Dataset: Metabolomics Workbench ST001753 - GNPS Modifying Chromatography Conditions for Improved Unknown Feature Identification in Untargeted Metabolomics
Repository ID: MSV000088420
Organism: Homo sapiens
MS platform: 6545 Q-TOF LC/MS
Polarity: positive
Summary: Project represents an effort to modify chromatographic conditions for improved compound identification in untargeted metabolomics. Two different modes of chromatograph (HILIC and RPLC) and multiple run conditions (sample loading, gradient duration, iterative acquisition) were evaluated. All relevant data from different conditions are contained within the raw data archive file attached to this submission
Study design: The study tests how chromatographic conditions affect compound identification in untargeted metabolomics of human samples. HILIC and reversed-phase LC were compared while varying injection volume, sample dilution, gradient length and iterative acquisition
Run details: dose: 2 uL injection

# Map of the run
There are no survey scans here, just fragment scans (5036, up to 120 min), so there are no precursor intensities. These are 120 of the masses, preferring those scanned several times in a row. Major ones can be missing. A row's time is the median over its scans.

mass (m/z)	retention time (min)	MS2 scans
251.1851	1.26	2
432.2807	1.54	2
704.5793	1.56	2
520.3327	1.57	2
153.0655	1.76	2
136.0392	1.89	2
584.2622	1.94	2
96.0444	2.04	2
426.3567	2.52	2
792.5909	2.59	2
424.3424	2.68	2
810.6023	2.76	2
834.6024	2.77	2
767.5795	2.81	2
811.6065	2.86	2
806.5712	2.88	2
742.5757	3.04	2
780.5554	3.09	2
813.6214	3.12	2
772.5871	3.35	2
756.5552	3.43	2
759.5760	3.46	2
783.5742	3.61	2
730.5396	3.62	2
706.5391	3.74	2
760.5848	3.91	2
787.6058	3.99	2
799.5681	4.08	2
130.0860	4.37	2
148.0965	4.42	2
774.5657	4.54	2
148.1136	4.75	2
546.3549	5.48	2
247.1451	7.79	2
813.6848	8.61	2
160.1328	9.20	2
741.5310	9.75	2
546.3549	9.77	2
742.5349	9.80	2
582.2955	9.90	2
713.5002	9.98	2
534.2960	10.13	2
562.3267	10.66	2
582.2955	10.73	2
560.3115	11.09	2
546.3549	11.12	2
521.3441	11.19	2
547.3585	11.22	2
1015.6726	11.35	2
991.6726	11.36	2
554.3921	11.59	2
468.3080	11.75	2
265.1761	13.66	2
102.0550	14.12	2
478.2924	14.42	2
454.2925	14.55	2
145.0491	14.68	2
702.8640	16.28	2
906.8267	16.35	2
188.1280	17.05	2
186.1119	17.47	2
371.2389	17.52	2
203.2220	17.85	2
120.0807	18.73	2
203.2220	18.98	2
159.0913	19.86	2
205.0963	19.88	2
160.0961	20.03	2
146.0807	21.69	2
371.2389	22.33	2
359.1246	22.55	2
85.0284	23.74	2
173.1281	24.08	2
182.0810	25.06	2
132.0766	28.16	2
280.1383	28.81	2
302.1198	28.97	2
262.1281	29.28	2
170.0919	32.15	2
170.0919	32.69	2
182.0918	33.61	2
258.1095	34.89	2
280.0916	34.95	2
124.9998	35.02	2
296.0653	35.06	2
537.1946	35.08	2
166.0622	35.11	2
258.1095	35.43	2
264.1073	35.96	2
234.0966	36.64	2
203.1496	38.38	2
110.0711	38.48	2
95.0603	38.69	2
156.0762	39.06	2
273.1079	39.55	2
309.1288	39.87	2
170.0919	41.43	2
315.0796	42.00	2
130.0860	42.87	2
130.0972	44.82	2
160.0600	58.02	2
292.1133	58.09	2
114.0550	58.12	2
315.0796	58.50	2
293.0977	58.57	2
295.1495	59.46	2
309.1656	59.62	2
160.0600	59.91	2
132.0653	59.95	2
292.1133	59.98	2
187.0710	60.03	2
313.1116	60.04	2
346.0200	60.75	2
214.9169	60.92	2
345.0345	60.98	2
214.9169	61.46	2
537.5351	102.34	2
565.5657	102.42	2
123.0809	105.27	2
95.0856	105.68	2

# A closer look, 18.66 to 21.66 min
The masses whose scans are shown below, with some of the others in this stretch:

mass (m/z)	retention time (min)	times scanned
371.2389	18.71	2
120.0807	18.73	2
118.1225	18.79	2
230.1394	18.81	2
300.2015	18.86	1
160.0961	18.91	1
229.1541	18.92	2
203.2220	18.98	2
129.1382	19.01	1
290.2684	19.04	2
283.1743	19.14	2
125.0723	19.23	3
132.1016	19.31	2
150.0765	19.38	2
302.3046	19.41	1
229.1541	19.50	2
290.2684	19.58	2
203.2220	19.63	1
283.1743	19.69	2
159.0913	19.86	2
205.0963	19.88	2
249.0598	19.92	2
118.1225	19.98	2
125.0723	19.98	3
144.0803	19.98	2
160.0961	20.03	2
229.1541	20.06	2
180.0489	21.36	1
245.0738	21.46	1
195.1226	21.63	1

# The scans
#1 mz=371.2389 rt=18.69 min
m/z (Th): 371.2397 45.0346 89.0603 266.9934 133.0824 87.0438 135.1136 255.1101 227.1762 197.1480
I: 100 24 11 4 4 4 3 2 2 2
Fragments with one fitting formula: 89.0603 C4H9O2+, 87.0438 C4H7O2+. Often a marker: 89.0603 (polyethylene glycol unit); isomers are possible. No confident formula. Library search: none.

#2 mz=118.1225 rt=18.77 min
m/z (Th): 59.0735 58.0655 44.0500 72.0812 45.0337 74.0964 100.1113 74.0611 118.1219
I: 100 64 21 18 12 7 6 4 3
Likely N,N-Diethylethanolamine, CCN(CC)CCO (C6H15NO, [M+H]+). Estimated probability 0.80. Class: Organonitrogen compounds.
Candidates for C6H15NO [M+H]+, with the chance of each:
- N,N-Diethylethanolamine, CCN(CC)CCO (0.80)
- none of these (0.20)
Peaks:
- m/z 118.1219 precursor
- m/z 100.1113 C6H14N+
- m/z 74.0964 C4H12N+
- m/z 72.0812 C4H10N+
- m/z 58.0655 C3H8N+
- m/z 45.0337 C2H5O+
- m/z 44.0500 C2H6N+

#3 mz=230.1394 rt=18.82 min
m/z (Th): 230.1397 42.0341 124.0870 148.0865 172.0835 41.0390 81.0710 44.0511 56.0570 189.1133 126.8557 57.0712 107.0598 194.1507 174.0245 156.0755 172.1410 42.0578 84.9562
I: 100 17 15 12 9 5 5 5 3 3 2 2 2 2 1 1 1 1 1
Composition C12H16N5+; not identified further. A better scan would help confirm this. Estimated probability 0.98.
Peaks:
- m/z 230.1397 precursor
- m/z 189.1133 C10H13N4+
- m/z 148.0865 C8H10N3+
- m/z 124.0870 C6H10N3+
- m/z 107.0598 C6H7N2+
- m/z 42.0341 C2H4N+
- m/z 41.0390 C3H5+

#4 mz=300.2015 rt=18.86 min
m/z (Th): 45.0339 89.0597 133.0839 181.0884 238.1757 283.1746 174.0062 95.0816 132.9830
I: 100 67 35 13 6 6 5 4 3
Likely Hexaethylene glycol, OCCOCCOCCOCCOCCOCCO (C12H26O7, [M+NH4]+). Estimated probability 0.90.
Candidates for C12H26O7 [M+NH4]+, with the chance of each:
- Hexaethylene glycol, OCCOCCOCCOCCOCCOCCO (0.90)
- none of these (0.10)
Peaks:
- m/z 283.1746 C12H27O7+
- m/z 89.0597 C4H9O2+ (*CCOCCO)
- m/z 45.0339 C2H5O+

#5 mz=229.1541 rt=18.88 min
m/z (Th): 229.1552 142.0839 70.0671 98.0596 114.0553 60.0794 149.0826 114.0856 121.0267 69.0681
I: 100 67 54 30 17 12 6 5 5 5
Composition C11H21N2O3+; not identified further. A better scan would help confirm this.

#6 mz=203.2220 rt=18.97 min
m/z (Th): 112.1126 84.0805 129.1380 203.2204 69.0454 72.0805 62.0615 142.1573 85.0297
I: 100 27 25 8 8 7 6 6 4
Composition C10H27N4+; not identified further. Some main peaks are unassigned, so the spectrum may be mixed.

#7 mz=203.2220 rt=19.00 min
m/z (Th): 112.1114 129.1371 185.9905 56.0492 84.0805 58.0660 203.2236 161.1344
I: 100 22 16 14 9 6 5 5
No confident formula. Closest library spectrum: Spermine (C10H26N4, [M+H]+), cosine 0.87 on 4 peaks; too weak to name it.

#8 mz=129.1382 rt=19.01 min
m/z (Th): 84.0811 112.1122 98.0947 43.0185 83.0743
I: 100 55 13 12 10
Composition C7H17N2+; not identified further. May be an in-source fragment. Estimated probability 1.00.
Peaks:
- m/z 112.1122 C7H14N+
- m/z 84.0811 C5H10N+

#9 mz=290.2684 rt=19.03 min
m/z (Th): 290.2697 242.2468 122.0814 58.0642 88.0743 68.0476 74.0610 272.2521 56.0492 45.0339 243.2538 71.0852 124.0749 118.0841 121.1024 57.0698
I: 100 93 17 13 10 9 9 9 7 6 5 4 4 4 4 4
[M+H]+ of C16H35NO3; a weak lead is N,N-bis(2-hydroxyethyl)dodecan-1-amine oxide, CCCCCCCCCCCC[N+]([O-])(CCO)CCO or something close to it. Estimated probability 0.51. Class: Organonitrogen compounds.
Candidates for C16H35NO3 [M+H]+, with the chance of each:
- N,N-bis(2-hydroxyethyl)dodecan-1-amine oxide, CCCCCCCCCCCC[N+]([O-])(CCO)CCO (0.30)
- none of these (0.70)
Peaks:
- m/z 290.2697 precursor
- m/z 242.2468 C15H32NO+
- m/z 122.0814 C4H12NO3+
- m/z 71.0852 C5H11+
- m/z 58.0642 C3H8N+
- m/z 56.0492 C3H6N+
- m/z 45.0339 C2H5O+

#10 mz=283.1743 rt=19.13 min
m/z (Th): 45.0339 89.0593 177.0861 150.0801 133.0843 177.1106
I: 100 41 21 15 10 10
Tentatively Hexaethylene glycol, OCCOCCOCCOCCOCCOCCO (C12H26O7, [M+H]+). Estimated probability 0.68. Class: Organooxygen compounds. A better scan would help confirm this.
Candidates for C12H26O7 [M+H]+, with the chance of each:
- Hexaethylene glycol, OCCOCCOCCOCCOCCOCCO (0.68)
- none of these (0.32)
Peaks:
- m/z 89.0593 C4H9O2+
- m/z 45.0339 C2H5O+

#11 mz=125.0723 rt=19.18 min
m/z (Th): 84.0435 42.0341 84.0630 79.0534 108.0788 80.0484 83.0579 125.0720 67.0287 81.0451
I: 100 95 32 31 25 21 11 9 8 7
Fragments with one fitting formula: 81.0451 C4H5N2+, 67.0287 C3H3N2+, 42.0341 C2H4N+. No confident formula. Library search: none.

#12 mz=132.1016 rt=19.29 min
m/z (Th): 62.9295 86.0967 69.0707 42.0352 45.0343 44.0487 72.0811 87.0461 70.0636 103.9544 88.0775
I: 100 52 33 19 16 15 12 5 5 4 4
C6H14NO2+; most likely C6H13NO2 as [M+H]+. No structure assigned. Estimated probability 0.99. Class: Carboxylic acids and derivatives.
Candidates for C6H13NO2 [M+H]+, with the chance of each:
- Isoleucine, CCC(C)C(N)C(=O)O (0.15)
- Leucine, CC(C)CC(N)C(=O)O (0.06)
- none of these (0.79)
Peaks:
- m/z 86.0967 C5H12N+
- m/z 72.0811 C4H10N+
- m/z 69.0707 C5H9+
- m/z 45.0343 C2H5O+
- m/z 44.0487 C2H6N+

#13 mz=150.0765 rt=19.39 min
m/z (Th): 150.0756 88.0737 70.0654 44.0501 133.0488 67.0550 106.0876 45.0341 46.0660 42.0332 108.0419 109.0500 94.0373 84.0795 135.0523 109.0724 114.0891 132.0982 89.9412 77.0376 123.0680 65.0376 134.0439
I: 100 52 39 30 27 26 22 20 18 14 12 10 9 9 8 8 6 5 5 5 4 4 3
Best ion formula, uncertain: C5H12NO4+.

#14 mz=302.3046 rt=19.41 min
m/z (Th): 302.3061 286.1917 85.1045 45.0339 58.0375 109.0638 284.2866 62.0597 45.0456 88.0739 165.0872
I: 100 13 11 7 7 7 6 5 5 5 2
Best ion formula, uncertain: C18H40NO2+.

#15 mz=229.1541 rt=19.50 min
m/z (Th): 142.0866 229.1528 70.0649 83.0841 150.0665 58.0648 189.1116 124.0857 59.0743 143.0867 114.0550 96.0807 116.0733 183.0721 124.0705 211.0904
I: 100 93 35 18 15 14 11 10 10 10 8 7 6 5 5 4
Composition C11H21N2O3+; not identified further. Estimated probability 0.97. Class: Carboxylic acids and derivatives. A better scan would help confirm this.
Peaks:
- m/z 229.1528 precursor
- m/z 150.0665 C9H10O2+•
- m/z 142.0866 C7H12NO2+
- m/z 114.0550 C5H8NO2+
- m/z 96.0807 C6H10N+
- m/z 70.0649 C4H8N+
- m/z 58.0648 C3H8N+

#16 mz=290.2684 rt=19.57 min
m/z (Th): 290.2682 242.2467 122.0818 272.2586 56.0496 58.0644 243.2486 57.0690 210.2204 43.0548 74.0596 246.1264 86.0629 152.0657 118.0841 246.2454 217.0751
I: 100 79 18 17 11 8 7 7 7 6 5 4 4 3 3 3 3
[M+H]+ of C16H35NO3; a weak lead is N,N-bis(2-hydroxyethyl)dodecan-1-amine oxide, CCCCCCCCCCCC[N+]([O-])(CCO)CCO or something close to it. Estimated probability 0.50. Class: Organonitrogen compounds.
Candidates for C16H35NO3 [M+H]+, with the chance of each:
- N,N-bis(2-hydroxyethyl)dodecan-1-amine oxide, CCCCCCCCCCCC[N+]([O-])(CCO)CCO (0.38)
- none of these (0.62)
Peaks:
- m/z 290.2682 precursor
- m/z 272.2586 C16H34NO2+
- m/z 242.2467 C15H32NO+
- m/z 210.2204 C14H28N+
- m/z 122.0818 C4H12NO3+
- m/z 74.0596 C3H8NO+
- m/z 58.0644 C3H8N+
- m/z 57.0690 C4H9+
- m/z 56.0496 C3H6N+
- m/z 43.0548 C3H7+

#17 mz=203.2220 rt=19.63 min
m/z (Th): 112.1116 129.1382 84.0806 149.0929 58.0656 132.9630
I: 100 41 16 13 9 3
Fragments with one fitting formula: 129.1382 C7H17N2+, 58.0656 C3H8N+. No confident formula. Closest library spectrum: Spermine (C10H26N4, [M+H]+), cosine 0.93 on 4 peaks; too weak to name it.

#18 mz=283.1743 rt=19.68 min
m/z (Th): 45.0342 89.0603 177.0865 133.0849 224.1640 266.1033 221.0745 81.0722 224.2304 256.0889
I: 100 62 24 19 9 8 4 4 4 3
Tentatively Hexaethylene glycol, OCCOCCOCCOCCOCCOCCO (C12H26O7, [M+H]+). Estimated probability 0.69. Class: Organooxygen compounds.
Candidates for C12H26O7 [M+H]+, with the chance of each:
- Hexaethylene glycol, OCCOCCOCCOCCOCCOCCO (0.69)
- none of these (0.31)
Peaks:
- m/z 133.0849 C6H13O3+
- m/z 89.0603 C4H9O2+
- m/z 45.0342 C2H5O+

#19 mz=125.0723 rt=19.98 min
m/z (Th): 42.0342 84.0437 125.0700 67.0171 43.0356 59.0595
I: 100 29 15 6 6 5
C6H9N2O+; most likely C6H8N2O as [M+H]+. No structure assigned. Estimated probability 0.84.
Candidates for C6H8N2O [M+H]+, with the chance of each:
- 2,4-dimethyl-1H-pyrimidin-6-one, Cc1cc(=O)[nH]c(C)n1 (0.07)
- 2,5-dimethyl-5H-pyrimidin-4-one, CC1=NC(=O)C(C)C=N1 (0.07)
- 5-methyl-7,7a-dihydroimidazo[5,1-b][1,3]oxazole, CC1=NCC2OC=CN12 (0.06)
- 7-methyl-1,4-dihydro-1,4-diazepin-5-one, CC1=CC(=O)NC=CN1 (0.05)
- none of these (0.75)
Peaks:
- m/z 125.0700 precursor
- m/z 84.0437 C4H6NO+
- m/z 67.0171 C4H3O+
- m/z 59.0595 C2H7N2+
- m/z 42.0342 C2H4N+

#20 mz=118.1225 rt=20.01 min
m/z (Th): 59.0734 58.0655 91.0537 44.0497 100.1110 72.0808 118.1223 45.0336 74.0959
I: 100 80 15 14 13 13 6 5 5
Likely N,N-Diethylethanolamine, CCN(CC)CCO (C6H15NO, [M+H]+). Estimated probability 0.80. Class: Organonitrogen compounds.
Candidates for C6H15NO [M+H]+, with the chance of each:
- N,N-Diethylethanolamine, CCN(CC)CCO (0.80)
- none of these (0.20)
Peaks:
- m/z 118.1223 precursor
- m/z 100.1110 C6H14N+
- m/z 74.0959 C4H12N+
- m/z 72.0808 C4H10N+
- m/z 58.0655 C3H8N+
- m/z 45.0336 C2H5O+
- m/z 44.0497 C2H6N+

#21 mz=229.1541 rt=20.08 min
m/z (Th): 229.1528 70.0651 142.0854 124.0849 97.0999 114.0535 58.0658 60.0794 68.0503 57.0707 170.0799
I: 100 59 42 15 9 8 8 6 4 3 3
Tentatively Tmap, CC(C(=O)N1CCCC1C(=O)[O-])[N+](C)(C)C (C11H21N2O3, [M]+). Estimated probability 0.68. Class: Carboxylic acids and derivatives.
Candidates for C11H20N2O3 [M]+, with the chance of each:
- Tmap, CC(C(=O)N1CCCC1C(=O)[O-])[N+](C)(C)C (0.68)
- none of these (0.32)
Peaks:
- m/z 229.1528 precursor
- m/z 170.0799 C8H12NO3+
- m/z 142.0854 C7H12NO2+
- m/z 70.0651 C4H8N+
- m/z 68.0503 C4H6N+
- m/z 58.0658 C3H8N+
- m/z 57.0707 C4H9+

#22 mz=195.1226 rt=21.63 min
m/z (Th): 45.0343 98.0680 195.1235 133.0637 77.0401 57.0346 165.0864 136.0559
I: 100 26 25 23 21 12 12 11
Fragments with one fitting formula: 45.0343 C2H5O+. Candidate ion formulas, none certain: C8H19O5+ 0.16. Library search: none.

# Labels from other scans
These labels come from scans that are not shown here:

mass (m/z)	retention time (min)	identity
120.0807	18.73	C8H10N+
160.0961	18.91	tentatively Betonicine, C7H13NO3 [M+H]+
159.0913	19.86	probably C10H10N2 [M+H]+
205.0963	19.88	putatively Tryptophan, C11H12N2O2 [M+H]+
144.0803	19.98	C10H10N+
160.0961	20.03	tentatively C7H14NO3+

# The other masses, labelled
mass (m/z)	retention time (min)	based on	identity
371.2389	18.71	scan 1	unassigned
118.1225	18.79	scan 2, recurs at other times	likely N,N-Diethylethanolamine, C6H15NO [M+H]+, usually a lab contaminant (perhaps background, or a peak's tail)
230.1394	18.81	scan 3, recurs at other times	probably C12H16N5+ (perhaps background, or a peak's tail)
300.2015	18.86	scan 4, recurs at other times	likely Hexaethylene glycol, C12H26O7 [M+NH4]+, usually a lab contaminant (perhaps background, or a peak's tail)
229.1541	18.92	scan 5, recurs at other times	probably C11H21N2O3+ (perhaps background, or a peak's tail)
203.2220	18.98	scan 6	probably C10H27N4+ (the spectrum may be mixed)
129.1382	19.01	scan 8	C7H17N2+
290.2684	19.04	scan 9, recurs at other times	tentatively N,N-bis(2-hydroxyethyl)dodecan-1-amine oxide or an isomer, C16H35NO3 [M+H]+, usually a lab contaminant (perhaps background, or a peak's tail)
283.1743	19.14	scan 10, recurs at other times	tentatively Hexaethylene glycol, C12H26O7 [M+H]+, usually a lab contaminant (perhaps background, or a peak's tail)
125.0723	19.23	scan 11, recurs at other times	unassigned (perhaps background, or a peak's tail)
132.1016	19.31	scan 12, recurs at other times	probably C6H13NO2 [M+H]+ (perhaps background, or a peak's tail)
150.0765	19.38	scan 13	tentatively C5H12NO4+
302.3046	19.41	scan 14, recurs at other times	tentatively C18H40NO2+ (perhaps background, or a peak's tail)
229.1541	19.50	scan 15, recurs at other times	probably C11H21N2O3+ (perhaps background, or a peak's tail)
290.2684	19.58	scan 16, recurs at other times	tentatively N,N-bis(2-hydroxyethyl)dodecan-1-amine oxide or an isomer, C16H35NO3 [M+H]+, usually a lab contaminant (perhaps background, or a peak's tail)
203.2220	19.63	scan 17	unassigned
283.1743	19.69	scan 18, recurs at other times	tentatively Hexaethylene glycol, C12H26O7 [M+H]+, usually a lab contaminant (perhaps background, or a peak's tail)
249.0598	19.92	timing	probably [M+2Na-H]+ of the molecule that gives 205.0963 (putatively Tryptophan)
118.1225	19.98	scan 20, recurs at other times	likely N,N-Diethylethanolamine, C6H15NO [M+H]+, usually a lab contaminant (perhaps background, or a peak's tail)
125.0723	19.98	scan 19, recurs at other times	probably C6H8N2O [M+H]+ (perhaps background, or a peak's tail)
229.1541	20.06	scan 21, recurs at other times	tentatively Tmap, C11H21N2O3 [M]+ (perhaps background, or a peak's tail)
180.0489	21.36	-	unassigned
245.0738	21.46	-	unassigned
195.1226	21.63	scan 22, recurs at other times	unassigned (perhaps background, or a peak's tail)

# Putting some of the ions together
- At 19.88 min, 2 masses probably come from one molecule, putatively Tryptophan (C11H12N2O2): 205.0963 [M+H]+ and 249.0598 [M+2Na-H]+.